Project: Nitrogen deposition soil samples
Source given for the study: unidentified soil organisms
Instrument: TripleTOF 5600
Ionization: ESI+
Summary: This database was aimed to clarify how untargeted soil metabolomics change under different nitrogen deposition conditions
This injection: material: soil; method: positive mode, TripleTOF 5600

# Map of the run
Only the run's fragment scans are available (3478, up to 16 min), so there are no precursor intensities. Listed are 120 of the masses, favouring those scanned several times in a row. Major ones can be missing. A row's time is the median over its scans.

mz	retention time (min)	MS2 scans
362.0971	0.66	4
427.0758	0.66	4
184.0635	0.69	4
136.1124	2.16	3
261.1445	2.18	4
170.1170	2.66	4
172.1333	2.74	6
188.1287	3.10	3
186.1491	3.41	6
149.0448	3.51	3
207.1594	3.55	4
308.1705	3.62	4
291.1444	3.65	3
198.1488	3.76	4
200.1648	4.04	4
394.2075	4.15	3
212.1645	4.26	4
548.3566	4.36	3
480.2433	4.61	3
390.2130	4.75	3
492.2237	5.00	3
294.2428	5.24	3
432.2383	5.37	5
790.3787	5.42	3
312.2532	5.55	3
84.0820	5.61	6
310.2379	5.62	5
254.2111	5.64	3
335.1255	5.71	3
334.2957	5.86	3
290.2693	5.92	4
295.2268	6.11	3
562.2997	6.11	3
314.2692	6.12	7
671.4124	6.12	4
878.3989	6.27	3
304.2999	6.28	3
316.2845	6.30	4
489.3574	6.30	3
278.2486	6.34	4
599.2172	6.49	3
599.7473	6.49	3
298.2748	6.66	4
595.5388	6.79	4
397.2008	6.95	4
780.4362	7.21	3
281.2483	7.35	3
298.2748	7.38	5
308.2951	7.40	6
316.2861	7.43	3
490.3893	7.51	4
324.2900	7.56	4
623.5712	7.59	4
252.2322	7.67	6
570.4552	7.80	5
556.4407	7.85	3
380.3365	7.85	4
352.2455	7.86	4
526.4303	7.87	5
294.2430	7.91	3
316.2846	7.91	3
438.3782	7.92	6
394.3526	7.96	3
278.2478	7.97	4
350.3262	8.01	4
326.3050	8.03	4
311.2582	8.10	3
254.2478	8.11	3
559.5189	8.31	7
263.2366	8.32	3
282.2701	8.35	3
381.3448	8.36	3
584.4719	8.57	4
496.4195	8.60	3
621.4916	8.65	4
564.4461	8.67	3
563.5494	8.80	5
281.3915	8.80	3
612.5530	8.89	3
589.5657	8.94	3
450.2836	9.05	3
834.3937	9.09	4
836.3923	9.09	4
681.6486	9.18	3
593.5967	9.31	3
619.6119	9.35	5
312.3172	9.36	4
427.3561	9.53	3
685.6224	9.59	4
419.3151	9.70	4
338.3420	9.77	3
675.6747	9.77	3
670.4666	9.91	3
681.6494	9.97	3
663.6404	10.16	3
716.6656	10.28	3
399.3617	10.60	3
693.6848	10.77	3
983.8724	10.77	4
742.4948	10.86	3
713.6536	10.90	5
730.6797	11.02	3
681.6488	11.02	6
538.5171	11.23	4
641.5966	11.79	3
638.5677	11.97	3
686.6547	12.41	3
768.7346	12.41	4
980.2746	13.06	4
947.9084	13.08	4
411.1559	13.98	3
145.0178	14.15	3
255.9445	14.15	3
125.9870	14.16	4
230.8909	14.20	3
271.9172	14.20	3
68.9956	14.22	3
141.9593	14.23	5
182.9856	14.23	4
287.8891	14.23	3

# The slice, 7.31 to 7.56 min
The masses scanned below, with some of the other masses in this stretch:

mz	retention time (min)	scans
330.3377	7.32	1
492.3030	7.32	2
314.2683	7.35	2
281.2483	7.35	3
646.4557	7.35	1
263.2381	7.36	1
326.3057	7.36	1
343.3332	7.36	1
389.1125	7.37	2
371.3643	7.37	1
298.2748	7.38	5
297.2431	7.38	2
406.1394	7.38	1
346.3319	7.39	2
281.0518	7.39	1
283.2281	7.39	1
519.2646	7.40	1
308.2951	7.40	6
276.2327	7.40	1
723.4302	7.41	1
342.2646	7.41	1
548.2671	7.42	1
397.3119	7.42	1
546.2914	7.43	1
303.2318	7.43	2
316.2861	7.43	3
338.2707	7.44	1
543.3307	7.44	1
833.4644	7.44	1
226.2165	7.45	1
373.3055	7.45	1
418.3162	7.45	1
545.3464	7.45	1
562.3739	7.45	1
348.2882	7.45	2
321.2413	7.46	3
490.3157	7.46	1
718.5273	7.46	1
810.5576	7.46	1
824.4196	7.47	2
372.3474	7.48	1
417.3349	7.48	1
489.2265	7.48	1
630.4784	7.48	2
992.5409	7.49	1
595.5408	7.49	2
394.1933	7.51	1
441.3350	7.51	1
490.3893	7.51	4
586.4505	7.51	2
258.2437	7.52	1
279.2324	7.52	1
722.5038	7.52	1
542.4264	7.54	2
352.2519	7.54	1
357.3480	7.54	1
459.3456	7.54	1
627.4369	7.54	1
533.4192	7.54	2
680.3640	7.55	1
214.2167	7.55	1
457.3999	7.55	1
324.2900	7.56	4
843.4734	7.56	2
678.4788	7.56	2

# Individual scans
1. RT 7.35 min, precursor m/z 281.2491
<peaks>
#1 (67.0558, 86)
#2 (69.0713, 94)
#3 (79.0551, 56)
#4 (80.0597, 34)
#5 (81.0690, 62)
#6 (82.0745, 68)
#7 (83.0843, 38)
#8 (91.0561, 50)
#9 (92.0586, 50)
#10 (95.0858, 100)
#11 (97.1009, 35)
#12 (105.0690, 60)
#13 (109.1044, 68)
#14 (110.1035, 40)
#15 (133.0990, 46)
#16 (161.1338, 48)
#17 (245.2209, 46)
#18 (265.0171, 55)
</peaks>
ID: Ion formula C18H33O2+; adduct and structure open. A better scan would help confirm this. Some main peaks are unassigned, so the spectrum may be mixed.

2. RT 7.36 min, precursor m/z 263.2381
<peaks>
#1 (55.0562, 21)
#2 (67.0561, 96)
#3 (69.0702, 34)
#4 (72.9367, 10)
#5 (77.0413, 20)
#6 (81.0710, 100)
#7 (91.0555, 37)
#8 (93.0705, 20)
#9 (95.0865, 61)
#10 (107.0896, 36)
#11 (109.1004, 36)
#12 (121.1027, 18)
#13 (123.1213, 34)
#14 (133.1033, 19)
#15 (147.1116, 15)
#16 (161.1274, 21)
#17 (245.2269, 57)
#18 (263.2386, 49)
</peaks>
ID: Ion formula C18H31O+; adduct and structure open. (p = 1.00). Likely class: Fatty Acyls.
Peak formulas, by exact mass:
- 263.2386 = C18H31O+ (precursor)
- 245.2269 = C18H29+ loss of H2O
- 121.1027 = C9H13+
- 109.1004 = C8H13+
- 95.0865 = C7H11+
- 93.0705 = C7H9+
- 91.0555 = C7H7+
- 81.0710 = C6H9+
- 69.0702 = C5H9+

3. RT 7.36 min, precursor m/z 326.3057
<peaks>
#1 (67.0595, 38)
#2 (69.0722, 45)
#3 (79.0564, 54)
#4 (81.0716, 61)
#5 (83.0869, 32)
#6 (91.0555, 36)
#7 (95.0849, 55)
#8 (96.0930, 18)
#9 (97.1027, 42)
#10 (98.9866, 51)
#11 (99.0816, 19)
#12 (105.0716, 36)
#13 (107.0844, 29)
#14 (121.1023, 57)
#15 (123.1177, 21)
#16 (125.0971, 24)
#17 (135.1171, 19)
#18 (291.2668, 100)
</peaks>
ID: Ion formula C20H40NO2+; adduct and structure open. A better scan would help confirm this. (p = 0.96).
Peak formulas, by exact mass:
- 291.2668 = C20H35O+ loss of H2O + NH3
- 135.1171 = C10H15+
- 125.0971 = C8H13O+
- 123.1177 = C9H15+
- 121.1023 = C9H13+
- 107.0844 = C8H11+
- 105.0716 = C8H9+
- 99.0816 = C6H11O+
- 97.1027 = C7H13+
- 95.0849 = C7H11+
- 91.0555 = C7H7+
- 83.0869 = C6H11+
- 81.0716 = C6H9+

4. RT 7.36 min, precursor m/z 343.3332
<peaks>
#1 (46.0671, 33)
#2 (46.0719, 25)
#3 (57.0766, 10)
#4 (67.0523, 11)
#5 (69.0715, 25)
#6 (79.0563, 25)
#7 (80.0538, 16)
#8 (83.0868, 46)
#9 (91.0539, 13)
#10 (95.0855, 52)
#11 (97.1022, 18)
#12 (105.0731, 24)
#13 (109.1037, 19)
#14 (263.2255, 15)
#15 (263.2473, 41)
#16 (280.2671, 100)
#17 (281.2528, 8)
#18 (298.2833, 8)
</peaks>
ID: Tentative composition C20H43N2O2+. Another ion of the same compound would help confirm this. Some main peaks are unassigned, so the spectrum may be mixed.

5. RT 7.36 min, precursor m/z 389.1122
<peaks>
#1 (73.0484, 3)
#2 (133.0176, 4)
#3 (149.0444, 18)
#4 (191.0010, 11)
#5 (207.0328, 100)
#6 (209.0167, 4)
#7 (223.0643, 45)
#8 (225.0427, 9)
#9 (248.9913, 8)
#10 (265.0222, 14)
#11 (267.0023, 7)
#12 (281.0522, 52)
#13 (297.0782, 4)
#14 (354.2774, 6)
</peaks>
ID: Likely siloxane background ion. (p = 0.95)

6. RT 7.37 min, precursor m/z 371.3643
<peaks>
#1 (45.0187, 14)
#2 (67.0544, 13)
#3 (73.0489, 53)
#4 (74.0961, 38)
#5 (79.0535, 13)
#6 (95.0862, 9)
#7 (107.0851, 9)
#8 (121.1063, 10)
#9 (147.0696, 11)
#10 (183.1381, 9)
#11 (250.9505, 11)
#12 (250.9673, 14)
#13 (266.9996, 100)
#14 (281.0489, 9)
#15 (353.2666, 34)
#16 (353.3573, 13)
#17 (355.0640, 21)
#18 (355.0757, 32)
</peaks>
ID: Likely siloxane background ion. (p = 0.95)

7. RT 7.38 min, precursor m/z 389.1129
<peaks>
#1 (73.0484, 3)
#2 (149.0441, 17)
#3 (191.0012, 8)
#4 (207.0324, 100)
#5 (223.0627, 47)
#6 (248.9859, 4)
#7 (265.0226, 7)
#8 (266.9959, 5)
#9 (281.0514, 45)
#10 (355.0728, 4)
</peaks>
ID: Likely siloxane background ion. (p = 0.95)

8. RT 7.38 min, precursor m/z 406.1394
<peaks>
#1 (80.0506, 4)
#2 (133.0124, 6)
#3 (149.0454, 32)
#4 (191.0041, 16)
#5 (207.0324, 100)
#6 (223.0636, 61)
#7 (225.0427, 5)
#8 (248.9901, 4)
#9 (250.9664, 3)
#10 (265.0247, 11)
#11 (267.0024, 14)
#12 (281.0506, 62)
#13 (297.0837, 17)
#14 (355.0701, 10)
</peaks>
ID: Likely siloxane background ion. (p = 0.95)

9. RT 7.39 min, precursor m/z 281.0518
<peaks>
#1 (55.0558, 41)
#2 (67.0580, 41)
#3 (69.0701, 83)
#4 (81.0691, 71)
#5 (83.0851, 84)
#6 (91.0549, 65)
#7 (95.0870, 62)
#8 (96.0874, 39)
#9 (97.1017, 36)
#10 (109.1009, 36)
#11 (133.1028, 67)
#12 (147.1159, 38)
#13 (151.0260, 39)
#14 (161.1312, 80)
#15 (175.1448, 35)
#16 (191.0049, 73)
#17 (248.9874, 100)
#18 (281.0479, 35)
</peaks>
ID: By mass alone: 95.0870 C7H11+, 91.0549 C7H7+, 69.0701 C5H9+, 55.0558 C4H7+. Possible markers: 91.0549 (benzyl or tropylium).

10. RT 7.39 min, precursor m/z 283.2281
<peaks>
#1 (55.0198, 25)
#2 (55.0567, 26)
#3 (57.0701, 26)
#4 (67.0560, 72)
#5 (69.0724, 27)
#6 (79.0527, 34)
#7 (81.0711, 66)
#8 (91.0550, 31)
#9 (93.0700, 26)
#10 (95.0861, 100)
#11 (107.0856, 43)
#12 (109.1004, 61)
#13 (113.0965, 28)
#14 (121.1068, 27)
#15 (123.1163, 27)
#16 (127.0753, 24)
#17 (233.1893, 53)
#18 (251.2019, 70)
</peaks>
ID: Ion formula C17H31O3+; adduct and structure open. (p = 1.00).
Peak formulas, by exact mass:
- 251.2019 = C16H27O2+ loss of CH4O
- 233.1893 = C16H25O+
- 127.0753 = C7H11O2+
- 123.1163 = C9H15+
- 113.0965 = C7H13O+
- 109.1004 = C8H13+
- 107.0856 = C8H11+
- 95.0861 = C7H11+
- 93.0700 = C7H9+
- 91.0550 = C7H7+
- 81.0711 = C6H9+
- 79.0527 = C6H7+
- 67.0560 = C5H7+
- 57.0701 = C4H9+

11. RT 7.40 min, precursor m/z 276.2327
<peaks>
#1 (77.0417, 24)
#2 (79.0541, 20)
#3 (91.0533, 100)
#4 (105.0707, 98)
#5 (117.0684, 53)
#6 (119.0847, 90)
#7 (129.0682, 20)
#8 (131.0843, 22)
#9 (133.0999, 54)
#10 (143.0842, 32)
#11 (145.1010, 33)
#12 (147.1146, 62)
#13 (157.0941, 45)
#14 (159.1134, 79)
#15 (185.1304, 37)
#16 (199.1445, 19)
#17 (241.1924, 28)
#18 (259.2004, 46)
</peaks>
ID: Tentative composition C18H30NO+. (p = 0.78).
Peak formulas, by exact mass:
- 145.1010 = C11H13+
- 143.0842 = C11H11+
- 133.0999 = C10H13+
- 131.0843 = C10H11+
- 119.0847 = C9H11+
- 117.0684 = C9H9+
- 105.0707 = C8H9+
- 91.0533 = C7H7+
- 79.0541 = C6H7+

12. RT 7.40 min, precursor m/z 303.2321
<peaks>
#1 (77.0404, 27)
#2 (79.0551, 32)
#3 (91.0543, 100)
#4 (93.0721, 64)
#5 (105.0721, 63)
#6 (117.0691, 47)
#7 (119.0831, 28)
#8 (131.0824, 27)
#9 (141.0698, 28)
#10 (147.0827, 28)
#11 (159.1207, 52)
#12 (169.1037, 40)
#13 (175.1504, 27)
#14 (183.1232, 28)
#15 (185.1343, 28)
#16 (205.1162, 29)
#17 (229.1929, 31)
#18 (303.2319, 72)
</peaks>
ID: Ion formula C20H31O2+; adduct and structure open. Some main peaks are unassigned, so the spectrum may be mixed.

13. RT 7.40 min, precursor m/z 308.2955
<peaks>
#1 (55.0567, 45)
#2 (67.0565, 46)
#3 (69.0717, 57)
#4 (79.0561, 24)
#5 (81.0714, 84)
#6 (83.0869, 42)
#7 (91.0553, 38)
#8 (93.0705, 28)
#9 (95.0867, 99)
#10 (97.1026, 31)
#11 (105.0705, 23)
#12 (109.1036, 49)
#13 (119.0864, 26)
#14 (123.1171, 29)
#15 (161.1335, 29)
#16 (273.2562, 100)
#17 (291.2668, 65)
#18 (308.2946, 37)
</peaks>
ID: Ion C20H38NO+, likely [M+H]+ of C20H37NO; structure open. (p = 0.86).
Peak formulas, by exact mass:
- 308.2946 = C20H38NO+ (precursor)
- 291.2668 = C20H35O+ loss of NH3
- 273.2562 = C20H33+ loss of H2O + NH3
- 161.1335 = C12H17+
- 123.1171 = C9H15+
- 119.0864 = C9H11+
- 105.0705 = C8H9+
- 97.1026 = C7H13+
- 95.0867 = C7H11+
- 93.0705 = C7H9+
- 91.0553 = C7H7+
- 83.0869 = C6H11+
- 81.0714 = C6H9+

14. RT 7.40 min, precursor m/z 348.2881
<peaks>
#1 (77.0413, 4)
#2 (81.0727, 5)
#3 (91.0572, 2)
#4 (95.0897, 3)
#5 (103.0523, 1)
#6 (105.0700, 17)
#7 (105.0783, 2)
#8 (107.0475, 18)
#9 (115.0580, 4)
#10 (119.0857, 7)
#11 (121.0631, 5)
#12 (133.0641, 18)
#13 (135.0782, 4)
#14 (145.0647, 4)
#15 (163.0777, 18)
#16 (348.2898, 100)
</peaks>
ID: Ion formula C20H39NNaO2+; adduct and structure open. Another ion of the same compound would help confirm this.

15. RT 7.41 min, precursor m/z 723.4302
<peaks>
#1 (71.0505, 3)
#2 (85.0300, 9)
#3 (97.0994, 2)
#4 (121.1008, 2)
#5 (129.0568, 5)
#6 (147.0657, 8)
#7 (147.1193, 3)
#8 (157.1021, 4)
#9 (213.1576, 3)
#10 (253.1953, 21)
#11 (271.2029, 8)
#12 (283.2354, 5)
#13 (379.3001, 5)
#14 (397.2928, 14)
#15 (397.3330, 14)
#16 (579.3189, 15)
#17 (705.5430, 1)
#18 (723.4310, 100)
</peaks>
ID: Tentative composition C39H63O12+. (p = 0.61).
Candidates for C39H62O12 [M+H]+, with the chance of each:
- CC1CCC2(OC1)OC1CC3C4CC=C5CC(OC6OC(C)C(O)C(O)C6O)C(OC6OC(C)C(O)C(O)C6O)CC5(C)C4CCC3(C)C1C2C 16%
- CC1CCC2(OC1)OC1CC3C4CC(OC5OC(C)C(O)C(OC6OC(C)C(O)C(O)C6O)C5O)C5CC(=O)CCC5(C)C4CCC3(C)C1C2C 8%
- other 76%
Peak formulas, by exact mass:
- 723.4310 = C39H63O12+ (precursor)
- 579.3189 = C31H47O10+
- 397.3330 = C24H45O4+
- 379.3001 = C27H39O+
- 253.1953 = C19H25+
- 157.1021 = C12H13+
- 147.0657 = C6H11O4+
- 121.1008 = C9H13+
- 85.0300 = C4H5O2+
- 71.0505 = C4H7O+

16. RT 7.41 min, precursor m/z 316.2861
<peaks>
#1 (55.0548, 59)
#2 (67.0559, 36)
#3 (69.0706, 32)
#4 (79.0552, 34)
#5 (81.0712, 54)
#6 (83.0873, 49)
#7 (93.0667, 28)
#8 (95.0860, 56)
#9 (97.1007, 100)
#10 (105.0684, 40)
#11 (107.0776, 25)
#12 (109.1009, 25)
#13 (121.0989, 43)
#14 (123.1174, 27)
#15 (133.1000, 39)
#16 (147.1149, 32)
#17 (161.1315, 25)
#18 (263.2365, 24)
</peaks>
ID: Ion C18H38NO3+, likely [M+NH4]+ of C18H34O3; structure open. (p = 0.75).
Peak formulas, by exact mass:
- 263.2365 = C18H31O+ loss of 2 H2O + NH3
- 161.1315 = C12H17+
- 133.1000 = C10H13+
- 123.1174 = C9H15+
- 109.1009 = C8H13+
- 105.0684 = C8H9+
- 97.1007 = C7H13+
- 95.0860 = C7H11+
- 81.0712 = C6H9+
- 79.0552 = C6H7+
- 69.0706 = C5H9+
- 67.0559 = C5H7+
- 55.0548 = C4H7+

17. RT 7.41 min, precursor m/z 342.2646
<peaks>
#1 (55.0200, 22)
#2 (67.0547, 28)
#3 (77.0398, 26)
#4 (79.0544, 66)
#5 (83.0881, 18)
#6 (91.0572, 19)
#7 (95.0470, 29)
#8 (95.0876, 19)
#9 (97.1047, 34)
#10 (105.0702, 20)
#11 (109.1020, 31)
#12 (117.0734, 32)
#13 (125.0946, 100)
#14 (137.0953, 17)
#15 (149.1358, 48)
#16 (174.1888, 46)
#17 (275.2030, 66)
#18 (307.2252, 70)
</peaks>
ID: Ion formula C19H36NO4+; adduct and structure open. (p = 0.93).
Peak formulas, by exact mass:
- 307.2252 = C19H31O3+ loss of H2O + NH3
- 275.2030 = C18H27O2+
- 137.0953 = C9H13O+
- 125.0946 = C8H13O+
- 109.1020 = C8H13+
- 105.0702 = C8H9+
- 79.0544 = C6H7+
- 77.0398 = C6H5+
- 67.0547 = C5H7+

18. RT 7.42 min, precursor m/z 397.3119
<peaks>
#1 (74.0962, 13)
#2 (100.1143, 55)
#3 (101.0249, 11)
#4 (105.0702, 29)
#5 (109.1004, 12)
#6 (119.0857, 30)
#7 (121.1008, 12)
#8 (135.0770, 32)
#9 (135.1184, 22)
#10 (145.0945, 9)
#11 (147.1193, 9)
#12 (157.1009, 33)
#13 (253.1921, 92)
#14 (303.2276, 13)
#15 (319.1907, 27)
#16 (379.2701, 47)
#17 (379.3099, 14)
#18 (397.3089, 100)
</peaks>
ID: Tentative composition C27H41O2+. A better scan would help confirm this. Some main peaks are unassigned, so the spectrum may be mixed.

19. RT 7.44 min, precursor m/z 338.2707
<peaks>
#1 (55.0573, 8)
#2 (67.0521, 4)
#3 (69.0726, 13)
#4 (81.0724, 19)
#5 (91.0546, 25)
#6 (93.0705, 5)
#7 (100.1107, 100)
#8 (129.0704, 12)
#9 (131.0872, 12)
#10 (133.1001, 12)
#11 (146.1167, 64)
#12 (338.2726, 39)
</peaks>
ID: Ion C20H36NO3+, likely [M+H]+ of C20H35NO3; structure open. (p = 0.83).
Peak formulas, by exact mass:
- 338.2726 = C20H36NO3+ (precursor)
- 146.1167 = C7H16NO2+
- 133.1001 = C10H13+
- 131.0872 = C10H11+
- 129.0704 = C10H9+
- 100.1107 = C6H14N+
- 93.0705 = C7H9+
- 91.0546 = C7H7+

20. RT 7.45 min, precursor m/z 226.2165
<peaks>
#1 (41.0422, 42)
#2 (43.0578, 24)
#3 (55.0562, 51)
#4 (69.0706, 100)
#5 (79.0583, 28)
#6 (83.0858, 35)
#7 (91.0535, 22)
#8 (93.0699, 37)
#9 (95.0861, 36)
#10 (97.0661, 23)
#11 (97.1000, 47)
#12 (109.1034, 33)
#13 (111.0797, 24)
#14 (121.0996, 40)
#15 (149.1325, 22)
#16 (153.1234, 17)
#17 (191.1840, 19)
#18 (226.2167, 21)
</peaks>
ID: Ion formula C14H28NO+; adduct and structure open. (p = 0.99).
Peak formulas, by exact mass:
- 226.2167 = C14H28NO+ (precursor)
- 149.1325 = C11H17+
- 121.0996 = C9H13+
- 111.0797 = C7H11O+
- 97.1000 = C7H13+
- 97.0661 = C6H9O+
- 95.0861 = C7H11+
- 93.0699 = C7H9+
- 91.0535 = C7H7+
- 83.0858 = C6H11+
- 69.0706 = C5H9+

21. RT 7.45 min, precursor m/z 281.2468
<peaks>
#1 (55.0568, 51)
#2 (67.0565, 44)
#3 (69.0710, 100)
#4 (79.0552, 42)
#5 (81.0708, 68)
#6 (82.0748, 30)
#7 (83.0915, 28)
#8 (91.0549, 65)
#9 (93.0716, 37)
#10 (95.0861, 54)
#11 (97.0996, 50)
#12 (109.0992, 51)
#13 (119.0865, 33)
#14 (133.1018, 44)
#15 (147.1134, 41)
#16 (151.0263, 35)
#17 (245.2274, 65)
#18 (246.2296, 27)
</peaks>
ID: Ion formula C18H33O2+; adduct and structure open. (p = 1.00). Likely class: Fatty Acyls.
Peak formulas, by exact mass:
- 245.2274 = C18H29+ loss of 2 H2O
- 133.1018 = C10H13+
- 119.0865 = C9H11+
- 97.0996 = C7H13+
- 95.0861 = C7H11+
- 93.0716 = C7H9+
- 91.0549 = C7H7+
- 81.0708 = C6H9+
- 79.0552 = C6H7+
- 69.0710 = C5H9+

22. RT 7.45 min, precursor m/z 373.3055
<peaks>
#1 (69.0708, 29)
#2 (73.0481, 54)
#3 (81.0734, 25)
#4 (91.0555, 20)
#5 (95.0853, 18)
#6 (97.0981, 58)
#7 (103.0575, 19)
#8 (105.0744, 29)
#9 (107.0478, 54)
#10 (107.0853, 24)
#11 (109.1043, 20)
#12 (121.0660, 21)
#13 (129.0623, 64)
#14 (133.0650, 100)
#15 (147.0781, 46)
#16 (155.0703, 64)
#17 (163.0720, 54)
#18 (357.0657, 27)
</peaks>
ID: By mass alone: 69.0708 C5H9+.

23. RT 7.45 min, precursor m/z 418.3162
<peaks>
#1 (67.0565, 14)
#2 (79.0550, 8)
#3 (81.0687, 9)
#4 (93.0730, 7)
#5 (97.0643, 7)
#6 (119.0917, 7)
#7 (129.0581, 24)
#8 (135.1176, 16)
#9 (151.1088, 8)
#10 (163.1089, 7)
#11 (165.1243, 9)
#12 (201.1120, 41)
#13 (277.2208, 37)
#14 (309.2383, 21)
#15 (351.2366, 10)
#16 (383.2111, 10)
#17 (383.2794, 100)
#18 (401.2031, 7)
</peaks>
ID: Tentative composition C22H44NO6+. (p = 0.78).
Peak formulas, by exact mass:
- 383.2794 = C22H39O5+ loss of H2O + NH3
- 201.1120 = C10H17O4+
- 135.1176 = C10H15+
- 97.0643 = C6H9O+
- 81.0687 = C6H9+
- 79.0550 = C6H7+

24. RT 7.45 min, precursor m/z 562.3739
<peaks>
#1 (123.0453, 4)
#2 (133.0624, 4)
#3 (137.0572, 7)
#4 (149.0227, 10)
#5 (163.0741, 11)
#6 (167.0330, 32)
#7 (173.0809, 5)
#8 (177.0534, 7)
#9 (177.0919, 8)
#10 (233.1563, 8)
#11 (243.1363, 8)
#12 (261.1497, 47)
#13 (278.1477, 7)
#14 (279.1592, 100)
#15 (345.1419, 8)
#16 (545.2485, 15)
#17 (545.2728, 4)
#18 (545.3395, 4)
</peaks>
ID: Ion C32H52NO7+, likely [M+NH4]+ of C32H48O7; structure open. (p = 0.94). Likely class: Benzene and substituted derivatives.
Peak formulas, by exact mass:
- 279.1592 = C16H23O4+
- 261.1497 = C16H21O3+
- 243.1363 = C16H19O2+
- 177.0919 = C11H13O2+
- 177.0534 = C10H9O3+
- 173.0809 = C8H13O4+
- 167.0330 = C8H7O4+
- 163.0741 = C10H11O2+
- 149.0227 = C8H5O3+
- 123.0453 = C7H7O2+

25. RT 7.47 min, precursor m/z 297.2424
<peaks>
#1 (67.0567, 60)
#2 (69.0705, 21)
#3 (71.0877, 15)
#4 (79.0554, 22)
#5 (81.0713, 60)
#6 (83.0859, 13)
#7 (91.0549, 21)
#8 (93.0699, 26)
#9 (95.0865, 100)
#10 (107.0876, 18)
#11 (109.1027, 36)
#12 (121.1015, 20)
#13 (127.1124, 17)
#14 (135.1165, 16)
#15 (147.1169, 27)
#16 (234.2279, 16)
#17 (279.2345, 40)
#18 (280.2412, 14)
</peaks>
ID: Ion formula C18H33O3+; adduct and structure open. A better scan would help confirm this. (p = 0.98).
Peak formulas, by exact mass:
- 279.2345 = C18H31O2+ loss of H2O
- 147.1169 = C11H15+
- 135.1165 = C10H15+
- 127.1124 = C8H15O+
- 121.1015 = C9H13+
- 109.1027 = C8H13+
- 95.0865 = C7H11+
- 93.0699 = C7H9+
- 91.0549 = C7H7+
- 83.0859 = C6H11+
- 81.0713 = C6H9+
- 79.0554 = C6H7+
- 69.0705 = C5H9+

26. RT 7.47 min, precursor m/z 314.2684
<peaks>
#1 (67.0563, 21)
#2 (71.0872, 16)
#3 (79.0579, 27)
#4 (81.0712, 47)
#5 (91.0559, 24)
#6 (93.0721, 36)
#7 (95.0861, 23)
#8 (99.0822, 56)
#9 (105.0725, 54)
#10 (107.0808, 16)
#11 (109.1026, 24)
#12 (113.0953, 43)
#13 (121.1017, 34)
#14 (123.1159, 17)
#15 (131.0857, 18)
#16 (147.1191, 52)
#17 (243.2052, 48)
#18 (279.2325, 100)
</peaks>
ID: Ion C18H36NO3+, likely [M+NH4]+ of C18H32O3; structure open. (p = 0.90).
Peak formulas, by exact mass:
- 279.2325 = C18H31O2+ loss of H2O + NH3
- 131.0857 = C10H11+
- 123.1159 = C9H15+
- 121.1017 = C9H13+
- 113.0953 = C7H13O+
- 109.1026 = C8H13+
- 99.0822 = C6H11O+
- 95.0861 = C7H11+
- 91.0559 = C7H7+
- 81.0712 = C6H9+
- 71.0872 = C5H11+

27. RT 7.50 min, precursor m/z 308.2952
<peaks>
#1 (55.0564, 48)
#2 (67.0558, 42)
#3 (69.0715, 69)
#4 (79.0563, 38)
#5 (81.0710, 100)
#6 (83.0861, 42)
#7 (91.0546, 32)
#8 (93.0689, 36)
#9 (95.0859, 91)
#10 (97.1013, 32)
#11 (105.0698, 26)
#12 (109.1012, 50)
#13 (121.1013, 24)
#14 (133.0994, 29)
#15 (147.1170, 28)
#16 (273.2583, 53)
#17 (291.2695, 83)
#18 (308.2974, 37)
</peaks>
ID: Ion C20H38NO+, likely [M+H]+ of C20H37NO; structure open. (p = 0.85).
Peak formulas, by exact mass:
- 308.2974 = C20H38NO+ (precursor)
- 291.2695 = C20H35O+ loss of NH3
- 273.2583 = C20H33+ loss of H2O + NH3
- 147.1170 = C11H15+
- 121.1013 = C9H13+
- 109.1012 = C8H13+
- 105.0698 = C8H9+
- 97.1013 = C7H13+
- 95.0859 = C7H11+
- 93.0689 = C7H9+
- 91.0546 = C7H7+
- 83.0861 = C6H11+
- 81.0710 = C6H9+
- 69.0715 = C5H9+
- 67.0558 = C5H7+

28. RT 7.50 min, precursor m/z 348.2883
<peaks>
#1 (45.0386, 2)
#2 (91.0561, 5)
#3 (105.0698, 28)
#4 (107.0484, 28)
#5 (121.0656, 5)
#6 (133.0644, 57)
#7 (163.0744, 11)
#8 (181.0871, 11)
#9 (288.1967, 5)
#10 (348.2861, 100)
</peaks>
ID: Candidate ion formulas, none certain: C22H38NO2+, score 0.73. If right, neutral C22H37NO2, [M+H]+. Assuming C22H38NO2+: fragment formulas: 163.0744 C10H11O2+, 133.0644 C9H9O+, 121.0656 C8H9O+, 107.0484 C7H7O+, 105.0698 C8H9+.

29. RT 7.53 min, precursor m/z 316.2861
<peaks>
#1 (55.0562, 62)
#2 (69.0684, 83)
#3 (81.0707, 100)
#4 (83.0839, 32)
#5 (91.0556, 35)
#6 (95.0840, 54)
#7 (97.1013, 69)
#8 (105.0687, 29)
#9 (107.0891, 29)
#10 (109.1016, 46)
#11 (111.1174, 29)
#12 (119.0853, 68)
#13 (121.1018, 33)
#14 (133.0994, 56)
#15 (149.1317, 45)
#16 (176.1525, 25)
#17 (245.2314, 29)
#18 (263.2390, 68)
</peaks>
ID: Tentative composition C18H38NO3+. A better scan would help confirm this. (p = 0.70).
Peak formulas, by exact mass:
- 263.2390 = C18H31O+ loss of 2 H2O + NH3
- 149.1317 = C11H17+
- 121.1018 = C9H13+
- 119.0853 = C9H11+
- 111.1174 = C8H15+
- 109.1016 = C8H13+
- 105.0687 = C8H9+
- 97.1013 = C7H13+
- 95.0840 = C7H11+
- 91.0556 = C7H7+
- 83.0839 = C6H11+
- 81.0707 = C6H9+
- 69.0684 = C5H9+

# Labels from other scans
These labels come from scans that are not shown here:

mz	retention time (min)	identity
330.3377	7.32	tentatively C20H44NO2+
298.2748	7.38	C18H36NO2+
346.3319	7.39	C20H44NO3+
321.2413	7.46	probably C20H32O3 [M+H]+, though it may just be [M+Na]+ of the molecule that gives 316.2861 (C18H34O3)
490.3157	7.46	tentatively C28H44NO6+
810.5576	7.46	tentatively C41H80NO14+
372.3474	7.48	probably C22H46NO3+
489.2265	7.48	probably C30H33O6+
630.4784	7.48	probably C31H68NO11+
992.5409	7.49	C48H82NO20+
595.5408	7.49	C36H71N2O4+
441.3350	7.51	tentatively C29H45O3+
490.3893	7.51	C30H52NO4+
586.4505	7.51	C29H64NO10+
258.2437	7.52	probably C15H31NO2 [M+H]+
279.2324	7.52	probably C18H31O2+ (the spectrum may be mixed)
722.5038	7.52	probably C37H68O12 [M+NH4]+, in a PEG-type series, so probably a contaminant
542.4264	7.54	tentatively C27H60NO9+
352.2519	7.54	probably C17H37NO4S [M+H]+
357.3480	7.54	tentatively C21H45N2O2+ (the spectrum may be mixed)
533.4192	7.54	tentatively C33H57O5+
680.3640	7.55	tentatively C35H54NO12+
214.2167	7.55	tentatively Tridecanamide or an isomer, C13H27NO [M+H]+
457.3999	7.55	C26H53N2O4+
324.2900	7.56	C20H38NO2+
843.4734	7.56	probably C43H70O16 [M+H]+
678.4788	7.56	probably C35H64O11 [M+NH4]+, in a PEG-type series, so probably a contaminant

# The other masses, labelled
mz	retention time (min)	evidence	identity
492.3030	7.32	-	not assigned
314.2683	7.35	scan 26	probably C18H32O3 [M+NH4]+
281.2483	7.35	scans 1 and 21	probably C18H33O2+ (the spectrum may be mixed)
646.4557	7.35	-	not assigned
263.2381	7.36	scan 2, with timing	probably [M+H-2H2O]+ of the molecule that gives 316.2861 (C18H34O3)
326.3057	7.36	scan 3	probably C20H40NO2+
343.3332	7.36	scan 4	tentatively C20H43N2O2+ (the spectrum may be mixed)
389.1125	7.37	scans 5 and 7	probably a siloxane background ion
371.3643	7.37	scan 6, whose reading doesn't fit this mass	not assigned
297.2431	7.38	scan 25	probably C18H33O3+
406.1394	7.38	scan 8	probably a siloxane background ion
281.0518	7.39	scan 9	not assigned
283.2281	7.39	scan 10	C17H31O3+
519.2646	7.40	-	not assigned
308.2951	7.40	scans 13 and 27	probably C20H37NO [M+H]+
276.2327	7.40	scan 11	tentatively C18H30NO+
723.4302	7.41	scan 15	tentatively C39H63O12+
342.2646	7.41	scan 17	C19H36NO4+
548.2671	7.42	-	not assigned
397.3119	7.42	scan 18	tentatively C27H41O2+ (the spectrum may be mixed)
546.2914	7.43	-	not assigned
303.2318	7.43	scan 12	probably C20H31O2+ (the spectrum may be mixed)
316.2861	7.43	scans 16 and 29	probably C18H34O3 [M+NH4]+
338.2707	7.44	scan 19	probably C20H35NO3 [M+H]+
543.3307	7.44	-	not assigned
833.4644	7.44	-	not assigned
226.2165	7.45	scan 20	C14H28NO+
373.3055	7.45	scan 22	not assigned
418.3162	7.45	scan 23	tentatively C22H44NO6+
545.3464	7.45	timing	probably [M+H]+ of the molecule that gives 562.3739 (C32H48O7)
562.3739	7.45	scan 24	probably C32H48O7 [M+NH4]+
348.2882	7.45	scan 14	probably C20H39NNaO2+
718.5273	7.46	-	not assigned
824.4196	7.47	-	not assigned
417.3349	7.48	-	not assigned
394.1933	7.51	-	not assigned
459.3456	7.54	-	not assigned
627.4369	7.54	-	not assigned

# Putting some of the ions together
- At 7.43 min, 2 masses probably come from one molecule, C18H34O3: 316.2861 [M+NH4]+ and 263.2381 [M+H-2H2O]+.
- At 7.45 min, 2 masses probably come from one molecule, C32H48O7: 562.3739 [M+NH4]+ and 545.3464 [M+H]+.